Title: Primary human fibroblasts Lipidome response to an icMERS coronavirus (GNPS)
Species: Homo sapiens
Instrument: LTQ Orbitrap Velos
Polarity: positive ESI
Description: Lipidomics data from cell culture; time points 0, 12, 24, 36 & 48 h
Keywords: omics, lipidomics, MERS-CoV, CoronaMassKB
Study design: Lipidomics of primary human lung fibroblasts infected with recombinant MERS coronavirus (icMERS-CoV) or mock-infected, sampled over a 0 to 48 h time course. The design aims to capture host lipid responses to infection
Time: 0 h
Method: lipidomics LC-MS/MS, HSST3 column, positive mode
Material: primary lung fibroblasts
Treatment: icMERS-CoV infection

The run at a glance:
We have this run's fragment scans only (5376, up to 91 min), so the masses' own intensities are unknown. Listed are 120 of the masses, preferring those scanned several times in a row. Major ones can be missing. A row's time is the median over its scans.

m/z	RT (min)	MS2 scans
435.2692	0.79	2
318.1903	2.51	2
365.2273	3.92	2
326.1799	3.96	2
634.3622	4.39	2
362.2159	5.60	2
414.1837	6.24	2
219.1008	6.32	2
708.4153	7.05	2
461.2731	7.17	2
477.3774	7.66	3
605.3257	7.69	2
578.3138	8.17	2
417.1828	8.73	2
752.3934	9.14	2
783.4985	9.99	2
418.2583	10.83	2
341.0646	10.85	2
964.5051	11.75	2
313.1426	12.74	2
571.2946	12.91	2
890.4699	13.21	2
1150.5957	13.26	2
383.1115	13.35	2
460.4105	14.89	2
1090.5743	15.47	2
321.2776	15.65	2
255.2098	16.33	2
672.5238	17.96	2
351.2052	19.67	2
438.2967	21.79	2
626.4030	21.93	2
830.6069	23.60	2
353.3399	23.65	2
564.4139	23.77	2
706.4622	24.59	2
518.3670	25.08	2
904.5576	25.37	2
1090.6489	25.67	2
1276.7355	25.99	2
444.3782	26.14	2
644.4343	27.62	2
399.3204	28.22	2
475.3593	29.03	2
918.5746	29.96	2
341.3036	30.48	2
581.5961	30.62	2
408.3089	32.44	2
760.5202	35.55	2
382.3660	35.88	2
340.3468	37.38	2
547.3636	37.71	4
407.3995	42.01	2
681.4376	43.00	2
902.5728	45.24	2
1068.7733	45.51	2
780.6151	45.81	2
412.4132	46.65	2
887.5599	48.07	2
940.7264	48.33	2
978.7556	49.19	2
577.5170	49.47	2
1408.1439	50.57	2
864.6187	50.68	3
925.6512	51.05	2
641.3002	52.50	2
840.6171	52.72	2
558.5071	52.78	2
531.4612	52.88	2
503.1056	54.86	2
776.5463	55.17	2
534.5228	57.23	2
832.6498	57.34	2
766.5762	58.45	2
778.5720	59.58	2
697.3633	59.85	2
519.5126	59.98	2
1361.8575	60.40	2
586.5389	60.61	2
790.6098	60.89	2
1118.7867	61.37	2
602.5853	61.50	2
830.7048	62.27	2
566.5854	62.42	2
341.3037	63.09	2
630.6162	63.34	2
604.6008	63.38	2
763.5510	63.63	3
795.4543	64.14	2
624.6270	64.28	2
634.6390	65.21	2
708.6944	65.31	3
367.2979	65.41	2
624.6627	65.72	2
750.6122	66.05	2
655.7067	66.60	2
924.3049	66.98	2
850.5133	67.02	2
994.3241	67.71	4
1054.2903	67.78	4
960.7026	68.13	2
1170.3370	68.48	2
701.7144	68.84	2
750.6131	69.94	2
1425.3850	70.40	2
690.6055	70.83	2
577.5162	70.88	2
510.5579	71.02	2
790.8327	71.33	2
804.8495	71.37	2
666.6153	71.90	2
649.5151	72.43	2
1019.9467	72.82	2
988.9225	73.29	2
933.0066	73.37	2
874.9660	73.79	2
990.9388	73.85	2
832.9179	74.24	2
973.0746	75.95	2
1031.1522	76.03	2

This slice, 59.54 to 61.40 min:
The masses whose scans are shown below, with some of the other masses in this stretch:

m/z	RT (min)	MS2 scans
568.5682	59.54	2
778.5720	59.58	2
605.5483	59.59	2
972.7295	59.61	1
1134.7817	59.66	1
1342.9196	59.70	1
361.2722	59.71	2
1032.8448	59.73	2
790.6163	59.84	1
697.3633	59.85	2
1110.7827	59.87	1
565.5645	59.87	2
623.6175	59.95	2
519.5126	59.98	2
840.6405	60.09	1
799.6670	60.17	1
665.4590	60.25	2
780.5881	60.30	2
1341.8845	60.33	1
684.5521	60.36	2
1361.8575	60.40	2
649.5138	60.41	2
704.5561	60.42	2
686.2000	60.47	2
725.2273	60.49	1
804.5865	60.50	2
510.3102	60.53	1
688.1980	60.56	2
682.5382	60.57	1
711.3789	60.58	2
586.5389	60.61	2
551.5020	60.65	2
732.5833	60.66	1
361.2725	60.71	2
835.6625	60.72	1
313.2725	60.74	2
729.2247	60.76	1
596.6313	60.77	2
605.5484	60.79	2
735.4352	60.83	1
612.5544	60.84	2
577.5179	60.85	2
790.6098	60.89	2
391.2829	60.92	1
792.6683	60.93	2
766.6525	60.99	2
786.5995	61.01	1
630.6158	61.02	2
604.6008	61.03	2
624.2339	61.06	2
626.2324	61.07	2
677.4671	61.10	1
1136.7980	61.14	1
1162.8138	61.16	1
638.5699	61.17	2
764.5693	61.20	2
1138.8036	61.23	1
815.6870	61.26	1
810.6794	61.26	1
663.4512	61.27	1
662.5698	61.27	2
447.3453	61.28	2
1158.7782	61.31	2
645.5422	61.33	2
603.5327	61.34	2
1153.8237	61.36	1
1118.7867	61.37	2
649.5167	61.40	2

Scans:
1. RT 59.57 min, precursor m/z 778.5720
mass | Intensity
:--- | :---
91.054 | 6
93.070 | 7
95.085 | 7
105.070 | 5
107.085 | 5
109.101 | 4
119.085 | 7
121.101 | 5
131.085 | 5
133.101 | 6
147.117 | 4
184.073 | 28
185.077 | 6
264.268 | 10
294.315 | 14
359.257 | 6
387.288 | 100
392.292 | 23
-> Composition C45H81NO7P+; not identified further. Confidence 1.00. Class: Glycerophospholipids.
Fragment ions: 91.054: C7H7+ | 93.070: C7H9+ | 95.085: C7H11+ | 105.070: C8H9+ | 107.085: C8H11+ | 109.101: C8H13+ | 119.085: C9H11+ | 121.101: C9H13+ | 131.085: C10H11+ | 133.101: C10H13+ | 147.117: C11H15+ | 184.073: C5H15NO4P+ | 264.268: C18H34N+ | 294.315: C20H40N+ | 359.257: C23H35O3+ | 387.288: C25H39O3+ | 392.292: C20H43NO4P+

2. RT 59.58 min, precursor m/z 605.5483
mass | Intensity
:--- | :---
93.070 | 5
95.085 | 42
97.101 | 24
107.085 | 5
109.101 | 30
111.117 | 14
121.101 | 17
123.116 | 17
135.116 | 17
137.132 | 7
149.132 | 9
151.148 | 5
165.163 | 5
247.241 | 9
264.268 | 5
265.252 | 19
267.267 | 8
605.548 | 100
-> Ion C39H73O4+, likely [M+H-H2O]+ of C39H74O5; structure open. Confidence 0.95. Class: Glycerolipids.
Fragment ions: 93.070: C7H9+ | 95.085: C7H11+ | 97.101: C7H13+ | 107.085: C8H11+ | 109.101: C8H13+ | 111.117: C8H15+ | 121.101: C9H13+ | 123.116: C9H15+ | 135.116: C10H15+ | 137.132: C10H17+ | 149.132: C11H17+ | 151.148: C11H19+ | 165.163: C12H21+ | 247.241: C18H31+ | 265.252: C18H33O+ | 267.267: C18H35O+ | 605.548: C39H73O4+ (precursor)

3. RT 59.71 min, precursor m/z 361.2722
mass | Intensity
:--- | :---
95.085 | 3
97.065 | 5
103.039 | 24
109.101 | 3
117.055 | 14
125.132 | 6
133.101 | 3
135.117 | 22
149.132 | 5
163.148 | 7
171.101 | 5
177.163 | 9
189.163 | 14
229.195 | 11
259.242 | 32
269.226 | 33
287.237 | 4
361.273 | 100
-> Composition C23H37O3+; not identified further. Confidence 0.99. Class: Prenol lipids.
Fragment ions: 95.085: C7H11+ | 97.065: C6H9O+ | 103.039: C4H7O3+ | 109.101: C8H13+ | 117.055: C5H9O3+ | 125.132: C9H17+ | 133.101: C10H13+ | 135.117: C10H15+ | 149.132: C11H17+ | 163.148: C12H19+ | 171.101: C9H15O3+ | 177.163: C13H21+ | 189.163: C14H21+ | 229.195: C17H25+ | 259.242: C19H31+ | 269.226: C20H29+ (loss of C3H8O3) | 287.237: C20H31O+ (loss of C3H6O2) | 361.273: C23H37O3+ (precursor)

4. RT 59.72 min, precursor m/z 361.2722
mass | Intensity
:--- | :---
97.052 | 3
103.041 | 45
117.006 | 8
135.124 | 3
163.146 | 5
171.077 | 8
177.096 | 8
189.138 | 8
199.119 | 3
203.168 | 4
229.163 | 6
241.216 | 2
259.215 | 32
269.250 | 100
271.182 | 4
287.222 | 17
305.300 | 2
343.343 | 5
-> Composition C23H37O3+; not identified further. This scan alone may not settle the call.

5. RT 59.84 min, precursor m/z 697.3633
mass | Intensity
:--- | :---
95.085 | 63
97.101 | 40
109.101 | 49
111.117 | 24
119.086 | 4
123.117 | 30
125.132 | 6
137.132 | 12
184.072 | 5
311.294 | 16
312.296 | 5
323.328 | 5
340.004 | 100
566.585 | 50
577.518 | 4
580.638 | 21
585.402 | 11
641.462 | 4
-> Low-mass fragments fit 137.132 C10H17+, 125.132 C9H17+, 123.117 C9H15+, 111.117 C8H15+, 109.101 C8H13+, 97.101 C7H13+, 95.085 C7H11+.

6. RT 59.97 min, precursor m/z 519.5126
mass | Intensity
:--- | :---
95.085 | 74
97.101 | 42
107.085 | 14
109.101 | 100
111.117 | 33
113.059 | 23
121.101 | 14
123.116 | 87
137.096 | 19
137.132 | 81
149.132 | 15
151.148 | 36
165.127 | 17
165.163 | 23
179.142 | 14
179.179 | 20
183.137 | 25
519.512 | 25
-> Best ion formula, uncertain: C35H67O2+. Confidence 0.81.
Fragment ions: 95.085: C7H11+ | 97.101: C7H13+ | 107.085: C8H11+ | 109.101: C8H13+ | 111.117: C8H15+ | 113.059: C6H9O2+ | 121.101: C9H13+ | 123.116: C9H15+ | 137.096: C9H13O+ | 137.132: C10H17+ | 149.132: C11H17+ | 151.148: C11H19+ | 165.127: C11H17O+ | 165.163: C12H21+ | 179.142: C12H19O+ | 179.179: C13H23+ | 183.137: C11H19O2+ | 519.512: C35H67O2+ (precursor)

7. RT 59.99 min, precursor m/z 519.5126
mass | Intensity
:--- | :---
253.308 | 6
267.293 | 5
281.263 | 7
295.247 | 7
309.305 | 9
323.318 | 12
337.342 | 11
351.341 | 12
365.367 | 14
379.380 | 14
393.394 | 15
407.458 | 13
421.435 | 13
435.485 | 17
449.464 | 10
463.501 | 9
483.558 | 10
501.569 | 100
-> Best ion formula, uncertain: C35H67O2+. This scan alone may not settle the call. Much of the strong signal is not assigned to this ion.

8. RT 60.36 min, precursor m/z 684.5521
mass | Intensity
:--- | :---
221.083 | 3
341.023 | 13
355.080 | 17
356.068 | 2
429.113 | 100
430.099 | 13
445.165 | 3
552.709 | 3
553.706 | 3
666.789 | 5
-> Likely siloxane background ion. This scan alone may not settle the call. Confidence 0.93.

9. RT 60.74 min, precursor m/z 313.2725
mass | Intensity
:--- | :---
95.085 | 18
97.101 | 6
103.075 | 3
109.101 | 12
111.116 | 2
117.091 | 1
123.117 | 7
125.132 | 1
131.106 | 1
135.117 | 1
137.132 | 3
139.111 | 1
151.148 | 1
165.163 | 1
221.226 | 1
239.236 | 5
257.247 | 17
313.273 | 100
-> Composition C19H37O3+; not identified further. Confidence 1.00. Class: Glycerolipids.
Fragment ions: 95.085: C7H11+ | 97.101: C7H13+ | 103.075: C5H11O2+ | 109.101: C8H13+ | 111.116: C8H15+ | 117.091: C6H13O2+ | 123.117: C9H15+ | 125.132: C9H17+ | 131.106: C7H15O2+ | 135.117: C10H15+ | 137.132: C10H17+ | 139.111: C9H15O+ | 151.148: C11H19+ | 165.163: C12H21+ | 221.226: C16H29+ (loss of C3H8O3) | 239.236: C16H31O+ (loss of C3H6O2) | 257.247: C16H33O2+ (loss of C3H4O) | 313.273: C19H37O3+ (precursor)

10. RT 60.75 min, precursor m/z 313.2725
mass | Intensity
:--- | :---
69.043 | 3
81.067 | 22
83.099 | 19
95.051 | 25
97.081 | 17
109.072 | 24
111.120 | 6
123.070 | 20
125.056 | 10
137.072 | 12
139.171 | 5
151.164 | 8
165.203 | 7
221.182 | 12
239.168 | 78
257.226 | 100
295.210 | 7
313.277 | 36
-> Best ion formula, uncertain: C19H37O3+. Much of the strong signal is not assigned to this ion.

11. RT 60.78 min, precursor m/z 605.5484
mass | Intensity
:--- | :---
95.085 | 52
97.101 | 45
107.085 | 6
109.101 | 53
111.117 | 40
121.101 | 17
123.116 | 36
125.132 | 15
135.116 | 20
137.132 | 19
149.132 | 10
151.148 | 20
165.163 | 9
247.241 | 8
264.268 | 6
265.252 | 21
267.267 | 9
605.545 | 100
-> Ion C39H73O4+, likely [M+H-H2O]+ of C39H74O5; structure open. Confidence 0.94. Class: Glycerolipids.
Fragment ions: 95.085: C7H11+ | 97.101: C7H13+ | 107.085: C8H11+ | 109.101: C8H13+ | 111.117: C8H15+ | 121.101: C9H13+ | 123.116: C9H15+ | 125.132: C9H17+ | 135.116: C10H15+ | 137.132: C10H17+ | 149.132: C11H17+ | 151.148: C11H19+ | 165.163: C12H21+ | 247.241: C18H31+ | 265.252: C18H33O+ | 267.267: C18H35O+ | 605.545: C39H73O4+ (precursor)

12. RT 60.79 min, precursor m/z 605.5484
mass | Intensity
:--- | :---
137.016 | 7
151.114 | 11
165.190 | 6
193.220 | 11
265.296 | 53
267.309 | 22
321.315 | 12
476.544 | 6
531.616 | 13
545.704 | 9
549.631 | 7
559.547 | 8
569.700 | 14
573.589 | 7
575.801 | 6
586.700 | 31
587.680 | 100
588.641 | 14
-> Best ion formula, uncertain: C39H73O4+.

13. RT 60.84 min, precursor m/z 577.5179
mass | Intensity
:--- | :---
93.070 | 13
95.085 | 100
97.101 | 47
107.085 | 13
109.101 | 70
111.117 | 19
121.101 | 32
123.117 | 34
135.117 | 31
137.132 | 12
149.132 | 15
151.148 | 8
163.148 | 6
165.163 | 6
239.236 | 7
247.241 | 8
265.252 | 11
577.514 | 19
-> Composition C37H69O4+; not identified further. Confidence 1.00. Class: Glycerolipids.
Fragment ions: 93.070: C7H9+ | 95.085: C7H11+ | 97.101: C7H13+ | 107.085: C8H11+ | 109.101: C8H13+ | 111.117: C8H15+ | 121.101: C9H13+ | 123.117: C9H15+ | 135.117: C10H15+ | 137.132: C10H17+ | 149.132: C11H17+ | 151.148: C11H19+ | 163.148: C12H19+ | 165.163: C12H21+ | 239.236: C16H31O+ | 247.241: C18H31+ | 265.252: C18H33O+ | 577.514: C37H69O4+ (precursor)

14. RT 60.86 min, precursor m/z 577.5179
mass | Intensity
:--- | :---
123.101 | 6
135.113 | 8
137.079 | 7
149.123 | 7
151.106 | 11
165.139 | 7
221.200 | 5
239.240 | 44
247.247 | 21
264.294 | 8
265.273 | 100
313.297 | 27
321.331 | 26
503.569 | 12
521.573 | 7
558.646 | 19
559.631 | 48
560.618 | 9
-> Composition C37H69O4+; not identified further. This scan alone may not settle the call.

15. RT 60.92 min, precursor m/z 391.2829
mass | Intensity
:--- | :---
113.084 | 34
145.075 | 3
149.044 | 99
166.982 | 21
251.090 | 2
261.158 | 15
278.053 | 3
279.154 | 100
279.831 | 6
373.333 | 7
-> Best ion formula, uncertain: C24H39O4+. This scan alone may not settle the call. Much of the strong signal is not assigned to this ion.

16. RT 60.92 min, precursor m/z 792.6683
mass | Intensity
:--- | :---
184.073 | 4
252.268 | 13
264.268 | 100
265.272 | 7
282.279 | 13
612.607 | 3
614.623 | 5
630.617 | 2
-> Tentatively the lipid HexCer 42:2;O2 (C48H91NO8, [M+H-H2O]+). Confidence 0.58.
Fragment ions: 252.268: C17H34N+ | 264.268: C18H34N+ | 282.279: C18H36NO+ | 614.623: C42H80NO+

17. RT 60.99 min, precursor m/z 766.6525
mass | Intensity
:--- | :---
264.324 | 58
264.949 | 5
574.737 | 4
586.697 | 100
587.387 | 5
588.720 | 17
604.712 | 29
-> Composition C46H88NO7+; not identified further. This scan alone may not settle the call. Much of the strong signal is not assigned to this ion.

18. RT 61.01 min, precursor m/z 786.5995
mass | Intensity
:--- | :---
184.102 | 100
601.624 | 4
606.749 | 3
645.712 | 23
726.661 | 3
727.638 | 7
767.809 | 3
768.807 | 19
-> Best ion formula, uncertain: C44H85NO8P+. This scan alone may not settle the call.

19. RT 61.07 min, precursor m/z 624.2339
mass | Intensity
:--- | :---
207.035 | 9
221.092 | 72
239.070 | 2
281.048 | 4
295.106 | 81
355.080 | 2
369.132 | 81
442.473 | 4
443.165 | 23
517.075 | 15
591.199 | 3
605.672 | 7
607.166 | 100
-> Likely siloxane background ion. This scan alone may not settle the call. Confidence 0.93.

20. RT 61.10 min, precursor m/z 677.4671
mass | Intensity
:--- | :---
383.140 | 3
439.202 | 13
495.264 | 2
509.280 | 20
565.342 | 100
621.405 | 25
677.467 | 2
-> Best ion formula, uncertain: C43H66O4P+. Confidence 0.52.
Fragment ions: 439.202: C26H32O4P+ | 509.280: C31H42O4P+ | 565.342: C35H50O4P+ | 621.405: C39H58O4P+ (loss of C4H8) | 677.467: C43H66O4P+ (precursor)

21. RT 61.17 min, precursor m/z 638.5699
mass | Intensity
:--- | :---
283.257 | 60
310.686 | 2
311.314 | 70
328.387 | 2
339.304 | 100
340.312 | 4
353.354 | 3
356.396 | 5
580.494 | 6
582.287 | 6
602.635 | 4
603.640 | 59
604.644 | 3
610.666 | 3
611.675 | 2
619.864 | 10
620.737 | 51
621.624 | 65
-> Best ion formula, uncertain: C39H76NO5+.

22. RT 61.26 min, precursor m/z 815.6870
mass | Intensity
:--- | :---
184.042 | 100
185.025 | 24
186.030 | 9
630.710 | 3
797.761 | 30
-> Best ion formula, uncertain: C47H94N2O6P+. The selected precursor is its M+2 isotope peak.

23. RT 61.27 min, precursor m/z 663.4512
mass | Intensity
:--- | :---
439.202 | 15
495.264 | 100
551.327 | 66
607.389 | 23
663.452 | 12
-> [M+H]+ of C42H63O4P; probably Tris(2,4-di-tert-butylphenyl)phosphate, CC(C)(C)c1ccc(OP(=O)(Oc2ccc(C(C)(C)C)cc2C(C)(C)C)Oc2ccc(C(C)(C)C)cc2C(C)(C)C)c(C(C)(C)C)c1 or a near isomer. Confidence 0.75. Class: Organic phosphoric acids and derivatives.
Fragment ions: 439.202: C26H32O4P+ | 495.264: C30H40O4P+ | 551.327: C34H48O4P+ | 607.389: C38H56O4P+ (loss of C4H8) | 663.452: C42H64O4P+ (precursor)
Possible structures for C42H63O4P [M+H]+ (probability): Tris(2,4-di-tert-butylphenyl)phosphate, CC(C)(C)c1ccc(OP(=O)(Oc2ccc(C(C)(C)C)cc2C(C)(C)C)Oc2ccc(C(C)(C)C)cc2C(C)(C)C)c(C(C)(C)C)c1 (0.40) | tris(3,5-ditert-butylphenyl) phosphate, CC(C)(C)c1cc(OP(=O)(Oc2cc(C(C)(C)C)cc(C(C)(C)C)c2)Oc2cc(C(C)(C)C)cc(C(C)(C)C)c2)cc(C(C)(C)C)c1 (0.04) | other (0.56)

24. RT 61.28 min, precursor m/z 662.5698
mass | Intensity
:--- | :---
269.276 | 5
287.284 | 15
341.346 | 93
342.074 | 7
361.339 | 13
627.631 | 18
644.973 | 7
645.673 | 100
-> Best ion formula, uncertain: C41H76NO5+. This scan alone may not settle the call. Much of the strong signal is not assigned to this ion.

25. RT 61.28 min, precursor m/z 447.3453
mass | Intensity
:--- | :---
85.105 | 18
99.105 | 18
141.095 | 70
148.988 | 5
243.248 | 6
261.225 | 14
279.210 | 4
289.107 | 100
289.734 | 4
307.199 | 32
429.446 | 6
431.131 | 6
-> Best ion formula, uncertain: C28H47O4+. This scan alone may not settle the call. Much of the strong signal is not assigned to this ion.

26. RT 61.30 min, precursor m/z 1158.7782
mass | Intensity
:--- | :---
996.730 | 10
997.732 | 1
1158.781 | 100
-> [M+Na]+ of C60H113NO18; a weak lead is CCCCCCCCCCCCCC=CC(O)C(COC1OC(CO)C(O)C(OC2OC(CO)C(O)C(O)C2O)C1OC1OC(CO)C(O)C(O)C1O)NC(=O)CCCCCCCCCCCCCCCCCCCCCCC or something close to it. Confidence 0.52. Class: Sphingolipids.
Fragment ions: 996.730: C54H103NNaO13+ | 1158.781: C60H113NNaO18+ (precursor)
Possible structures for C60H113NO18 [M+Na]+ (probability): CCCCCCCCCCCCCC=CC(O)C(COC1OC(CO)C(O)C(OC2OC(CO)C(O)C(O)C2O)C1OC1OC(CO)C(O)C(O)C1O)NC(=O)CCCCCCCCCCCCCCCCCCCCCCC (0.28) | CCCCCCCCCCCCCC=CC(O)C(COC1OC(COC2OC(CO)C(OC3OC(CO)C(O)C(O)C3O)C(O)C2O)C(O)C(O)C1O)NC(=O)CCCCCCCCCCCCCCCCCCCCCCC (0.09) | CCCCCCCCCCCCCC=CC(O)C(COC1OC(CO)C(OC2OC(CO)C(OC3OC(CO)C(O)C(O)C3O)C(O)C2O)C(O)C1O)NC(=O)CCCCCCCCCCCCCCCCCCCCCCC (0.07) | iGb3Cer d18:1/24:0, CCCCCCCCCCCCCC=CC(O)C(COC1OC(CO)C(OC2OC(CO)C(O)C(OC3OC(CO)C(O)C(O)C3O)C2O)C(O)C1O)NC(=O)CCCCCCCCCCCCCCCCCCCCCCC (0.05) | other (0.51)

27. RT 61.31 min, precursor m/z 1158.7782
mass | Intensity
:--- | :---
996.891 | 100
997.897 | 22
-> Best ion formula, uncertain: C60H113NNaO18+. This scan alone may not settle the call.

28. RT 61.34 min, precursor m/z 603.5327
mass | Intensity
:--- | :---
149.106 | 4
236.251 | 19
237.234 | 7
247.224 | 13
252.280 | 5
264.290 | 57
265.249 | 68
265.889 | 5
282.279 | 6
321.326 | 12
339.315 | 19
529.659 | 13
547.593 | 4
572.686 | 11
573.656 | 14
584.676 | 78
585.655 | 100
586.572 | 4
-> Best ion formula, uncertain: C39H71O4+. Much of the strong signal is not assigned to this ion.

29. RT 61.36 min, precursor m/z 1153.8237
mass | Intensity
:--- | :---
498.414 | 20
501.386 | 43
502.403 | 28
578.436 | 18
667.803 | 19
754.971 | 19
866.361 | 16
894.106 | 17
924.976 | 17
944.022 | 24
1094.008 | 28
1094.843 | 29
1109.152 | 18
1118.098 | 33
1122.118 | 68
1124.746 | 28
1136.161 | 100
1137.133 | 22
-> Appears at about the same time as scan 26, and the two masses fit one molecule, C60H113NO18, as [M+Na]+ there and [M+NH4]+ here. So this ion is probably C60H117N2O18+.

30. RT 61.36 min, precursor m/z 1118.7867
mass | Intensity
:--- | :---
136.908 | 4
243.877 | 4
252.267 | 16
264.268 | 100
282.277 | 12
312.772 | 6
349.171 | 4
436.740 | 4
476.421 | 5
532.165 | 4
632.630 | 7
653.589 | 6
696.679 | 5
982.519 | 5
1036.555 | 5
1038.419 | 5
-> [M+H-H2O]+ of C60H113NO18; a weak lead is CCCCCCCCCCCCCC=CC(O)C(COC1OC(CO)C(OC2OC(CO)C(OC3OC(CO)C(O)C(O)C3O)C(O)C2O)C(O)C1O)NC(=O)CCCCCCCCCCCCCCCCCCCCCCC or something close to it. Confidence 0.52. Class: Sphingolipids.
Fragment ions: 252.267: C17H34N+ | 264.268: C18H34N+ | 632.630: C42H82NO2+
Possible structures for C60H113NO18 [M+H-H2O]+ (probability): CCCCCCCCCCCCCC=CC(O)C(COC1OC(CO)C(OC2OC(CO)C(OC3OC(CO)C(O)C(O)C3O)C(O)C2O)C(O)C1O)NC(=O)CCCCCCCCCCCCCCCCCCCCCCC (0.14) | CCCCCCCCCCCCCC=CC(O)C(COC1OC(CO)C(O)C(OC2OC(CO)C(O)C(O)C2O)C1OC1OC(CO)C(O)C(O)C1O)NC(=O)CCCCCCCCCCCCCCCCCCCCCCC (0.07) | CCCCCCCCCCCCCC=CC(O)C(COC1OC(COC2OC(CO)C(OC3OC(CO)C(O)C(O)C3O)C(O)C2O)C(O)C(O)C1O)NC(=O)CCCCCCCCCCCCCCCCCCCCCCC (0.06) | iGb3Cer d18:1/24:0, CCCCCCCCCCCCCC=CC(O)C(COC1OC(CO)C(OC2OC(CO)C(O)C(OC3OC(CO)C(O)C(O)C3O)C2O)C(O)C1O)NC(=O)CCCCCCCCCCCCCCCCCCCCCCC (0.06) | other (0.67)

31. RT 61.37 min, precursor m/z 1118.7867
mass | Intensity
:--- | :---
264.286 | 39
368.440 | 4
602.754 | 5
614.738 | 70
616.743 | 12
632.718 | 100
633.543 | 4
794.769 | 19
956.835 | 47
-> Composition C60H112NO17+; not identified further. This scan alone may not settle the call. Much of the strong signal is not assigned to this ion.

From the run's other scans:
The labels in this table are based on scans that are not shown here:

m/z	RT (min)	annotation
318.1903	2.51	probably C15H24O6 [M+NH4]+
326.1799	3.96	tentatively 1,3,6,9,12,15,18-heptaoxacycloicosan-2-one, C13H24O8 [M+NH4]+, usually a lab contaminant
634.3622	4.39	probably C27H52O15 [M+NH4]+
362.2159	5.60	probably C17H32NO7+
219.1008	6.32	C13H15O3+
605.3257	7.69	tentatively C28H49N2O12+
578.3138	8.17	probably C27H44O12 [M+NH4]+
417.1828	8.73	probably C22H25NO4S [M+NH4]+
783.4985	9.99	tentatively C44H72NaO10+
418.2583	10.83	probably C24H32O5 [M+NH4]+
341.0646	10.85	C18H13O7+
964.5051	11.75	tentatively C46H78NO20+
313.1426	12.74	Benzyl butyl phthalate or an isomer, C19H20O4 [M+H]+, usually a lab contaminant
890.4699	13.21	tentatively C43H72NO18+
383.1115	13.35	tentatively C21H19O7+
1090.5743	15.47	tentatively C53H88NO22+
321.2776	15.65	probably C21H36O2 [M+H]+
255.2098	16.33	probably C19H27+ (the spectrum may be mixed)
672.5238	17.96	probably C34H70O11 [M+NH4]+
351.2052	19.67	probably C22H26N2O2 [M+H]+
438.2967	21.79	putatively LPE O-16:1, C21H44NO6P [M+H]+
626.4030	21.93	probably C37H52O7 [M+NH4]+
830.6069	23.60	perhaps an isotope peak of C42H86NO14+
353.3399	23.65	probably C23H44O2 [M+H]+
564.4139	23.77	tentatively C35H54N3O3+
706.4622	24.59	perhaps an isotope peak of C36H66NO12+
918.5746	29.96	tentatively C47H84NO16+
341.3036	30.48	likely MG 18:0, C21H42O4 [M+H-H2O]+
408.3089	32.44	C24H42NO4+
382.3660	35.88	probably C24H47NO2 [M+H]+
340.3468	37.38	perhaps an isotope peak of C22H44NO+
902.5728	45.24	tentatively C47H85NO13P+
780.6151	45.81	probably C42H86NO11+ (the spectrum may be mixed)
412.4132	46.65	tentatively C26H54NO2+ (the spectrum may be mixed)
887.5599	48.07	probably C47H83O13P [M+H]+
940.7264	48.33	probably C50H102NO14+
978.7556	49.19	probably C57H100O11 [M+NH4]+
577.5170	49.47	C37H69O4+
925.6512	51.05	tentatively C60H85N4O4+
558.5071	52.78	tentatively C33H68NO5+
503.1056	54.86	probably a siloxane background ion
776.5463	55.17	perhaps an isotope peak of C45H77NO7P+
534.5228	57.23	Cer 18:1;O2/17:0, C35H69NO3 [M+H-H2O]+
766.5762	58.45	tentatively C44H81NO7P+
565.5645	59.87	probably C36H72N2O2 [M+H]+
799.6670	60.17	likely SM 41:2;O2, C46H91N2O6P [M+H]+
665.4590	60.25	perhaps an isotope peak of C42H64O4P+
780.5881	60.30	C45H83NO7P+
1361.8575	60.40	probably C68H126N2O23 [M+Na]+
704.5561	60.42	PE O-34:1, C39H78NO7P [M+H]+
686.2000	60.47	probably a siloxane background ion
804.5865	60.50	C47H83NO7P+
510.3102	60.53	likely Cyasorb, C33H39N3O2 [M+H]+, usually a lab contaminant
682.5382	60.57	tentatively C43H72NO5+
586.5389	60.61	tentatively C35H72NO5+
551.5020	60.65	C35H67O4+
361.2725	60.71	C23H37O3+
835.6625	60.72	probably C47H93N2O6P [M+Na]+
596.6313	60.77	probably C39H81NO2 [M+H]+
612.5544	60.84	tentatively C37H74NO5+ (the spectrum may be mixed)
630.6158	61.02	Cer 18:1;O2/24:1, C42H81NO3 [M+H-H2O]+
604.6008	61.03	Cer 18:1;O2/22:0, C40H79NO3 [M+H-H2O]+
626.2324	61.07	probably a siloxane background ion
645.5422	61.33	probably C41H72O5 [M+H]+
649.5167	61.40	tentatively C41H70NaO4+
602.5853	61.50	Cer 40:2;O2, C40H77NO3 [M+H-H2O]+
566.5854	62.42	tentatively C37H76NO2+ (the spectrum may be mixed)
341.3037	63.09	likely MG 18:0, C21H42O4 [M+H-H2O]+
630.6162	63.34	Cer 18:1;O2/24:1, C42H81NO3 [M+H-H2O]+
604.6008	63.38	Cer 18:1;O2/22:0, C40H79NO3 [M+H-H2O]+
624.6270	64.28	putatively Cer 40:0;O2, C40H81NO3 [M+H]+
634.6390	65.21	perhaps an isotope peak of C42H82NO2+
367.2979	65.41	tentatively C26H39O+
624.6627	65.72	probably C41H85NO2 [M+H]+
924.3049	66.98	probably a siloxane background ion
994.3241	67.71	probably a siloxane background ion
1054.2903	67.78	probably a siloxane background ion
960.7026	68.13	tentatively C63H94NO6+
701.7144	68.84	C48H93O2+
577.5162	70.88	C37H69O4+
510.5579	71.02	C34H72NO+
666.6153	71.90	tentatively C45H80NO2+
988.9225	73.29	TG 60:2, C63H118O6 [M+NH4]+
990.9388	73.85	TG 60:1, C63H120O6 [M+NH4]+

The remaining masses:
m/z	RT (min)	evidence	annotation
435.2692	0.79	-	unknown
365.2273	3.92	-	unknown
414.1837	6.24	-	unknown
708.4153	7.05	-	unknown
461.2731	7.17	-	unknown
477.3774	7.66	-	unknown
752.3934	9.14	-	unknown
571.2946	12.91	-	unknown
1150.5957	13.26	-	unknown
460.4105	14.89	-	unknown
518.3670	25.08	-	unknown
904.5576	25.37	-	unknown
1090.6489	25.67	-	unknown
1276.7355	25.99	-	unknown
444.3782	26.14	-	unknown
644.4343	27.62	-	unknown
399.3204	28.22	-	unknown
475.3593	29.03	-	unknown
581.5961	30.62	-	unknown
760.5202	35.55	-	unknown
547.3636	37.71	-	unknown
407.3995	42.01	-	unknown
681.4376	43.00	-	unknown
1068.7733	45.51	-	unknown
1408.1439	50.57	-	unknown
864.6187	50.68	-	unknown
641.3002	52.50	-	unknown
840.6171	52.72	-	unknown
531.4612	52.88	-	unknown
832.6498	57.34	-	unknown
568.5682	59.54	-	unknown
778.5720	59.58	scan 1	C45H81NO7P+
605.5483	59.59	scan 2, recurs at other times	probably C39H74O5 [M+H-H2O]+ (perhaps background, or a peak's tail)
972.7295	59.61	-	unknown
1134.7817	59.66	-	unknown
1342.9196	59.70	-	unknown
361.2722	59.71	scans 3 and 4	C23H37O3+
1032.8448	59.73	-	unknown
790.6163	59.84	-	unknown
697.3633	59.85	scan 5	unknown
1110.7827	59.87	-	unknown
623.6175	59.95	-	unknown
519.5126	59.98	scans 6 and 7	tentatively C35H67O2+
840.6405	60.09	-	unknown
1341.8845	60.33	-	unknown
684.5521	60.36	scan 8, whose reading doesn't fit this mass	unknown
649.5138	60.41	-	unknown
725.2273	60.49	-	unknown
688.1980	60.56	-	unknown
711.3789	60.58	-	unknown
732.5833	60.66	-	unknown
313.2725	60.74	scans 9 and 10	C19H37O3+
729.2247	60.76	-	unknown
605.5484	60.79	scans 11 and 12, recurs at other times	probably C39H74O5 [M+H-H2O]+ (perhaps background, or a peak's tail)
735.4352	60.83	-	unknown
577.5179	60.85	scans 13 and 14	C37H69O4+
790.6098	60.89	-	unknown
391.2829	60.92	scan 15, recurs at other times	tentatively C24H39O4+ (the spectrum may be mixed) (perhaps background, or a peak's tail)
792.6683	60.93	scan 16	tentatively HexCer 42:2;O2, C48H91NO8 [M+H-H2O]+
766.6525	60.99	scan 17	probably C46H88NO7+ (the spectrum may be mixed)
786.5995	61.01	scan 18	tentatively C44H85NO8P+
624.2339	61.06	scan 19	probably a siloxane background ion
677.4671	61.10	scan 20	tentatively C43H66O4P+
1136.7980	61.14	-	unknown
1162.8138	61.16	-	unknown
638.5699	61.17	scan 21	tentatively C39H76NO5+
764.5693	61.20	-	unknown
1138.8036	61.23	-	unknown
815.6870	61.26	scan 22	perhaps an isotope peak of C47H94N2O6P+
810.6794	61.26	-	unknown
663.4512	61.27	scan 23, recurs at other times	likely Tris(2,4-di-tert-butylphenyl)phosphate or an isomer, C42H63O4P [M+H]+, usually a lab contaminant (perhaps background, or a peak's tail)
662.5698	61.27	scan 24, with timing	probably [M+NH4]+ of the molecule that gives 645.5422 (C41H72O5)
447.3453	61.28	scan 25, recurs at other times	tentatively C28H47O4+ (the spectrum may be mixed) (perhaps background, or a peak's tail)
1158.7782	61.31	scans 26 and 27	tentatively CCCCCCCCCCCCCC=CC(O)C(COC1OC(CO)C(O)C(OC2OC(CO)C(O)C(O)C2O)C1OC1OC(CO)C(O)C(O)C1O)NC(=O)CCCCCCCCCCCCCCCCCCCCCCC or an isomer, C60H113NO18 [M+Na]+
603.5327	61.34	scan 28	tentatively C39H71O4+ (the spectrum may be mixed)
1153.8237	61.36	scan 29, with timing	probably [M+NH4]+ of the molecule that gives 1158.7782 (C60H113NO18)
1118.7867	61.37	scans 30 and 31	tentatively CCCCCCCCCCCCCC=CC(O)C(COC1OC(CO)C(OC2OC(CO)C(OC3OC(CO)C(O)C(O)C3O)C(O)C2O)C(O)C1O)NC(=O)CCCCCCCCCCCCCCCCCCCCCCC or an isomer, C60H113NO18 [M+H-H2O]+
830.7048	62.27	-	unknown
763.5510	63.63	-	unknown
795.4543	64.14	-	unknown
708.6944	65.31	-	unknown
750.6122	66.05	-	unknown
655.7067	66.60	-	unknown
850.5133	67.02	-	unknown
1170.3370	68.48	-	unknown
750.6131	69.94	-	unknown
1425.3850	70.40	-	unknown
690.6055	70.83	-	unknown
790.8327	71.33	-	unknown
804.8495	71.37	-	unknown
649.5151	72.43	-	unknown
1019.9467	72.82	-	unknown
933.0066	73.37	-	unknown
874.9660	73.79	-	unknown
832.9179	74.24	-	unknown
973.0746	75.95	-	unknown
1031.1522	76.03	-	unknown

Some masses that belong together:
- At 61.31 min, 2 masses probably come from one molecule, tentatively CCCCCCCCCCCCCC=CC(O)C(COC1OC(CO)C(O)C(OC2OC(CO)C(O)C(O)C2O)C1OC1OC(CO)C(O)C(O)C1O)NC(=O)CCCCCCCCCCCCCCCCCCCCCCC or an isomer (C60H113NO18): 1158.7782 [M+Na]+ and 1153.8237 [M+NH4]+.
- At 61.33 min, 2 masses probably come from one molecule, C41H72O5: 645.5422 [M+H]+ and 662.5698 [M+NH4]+.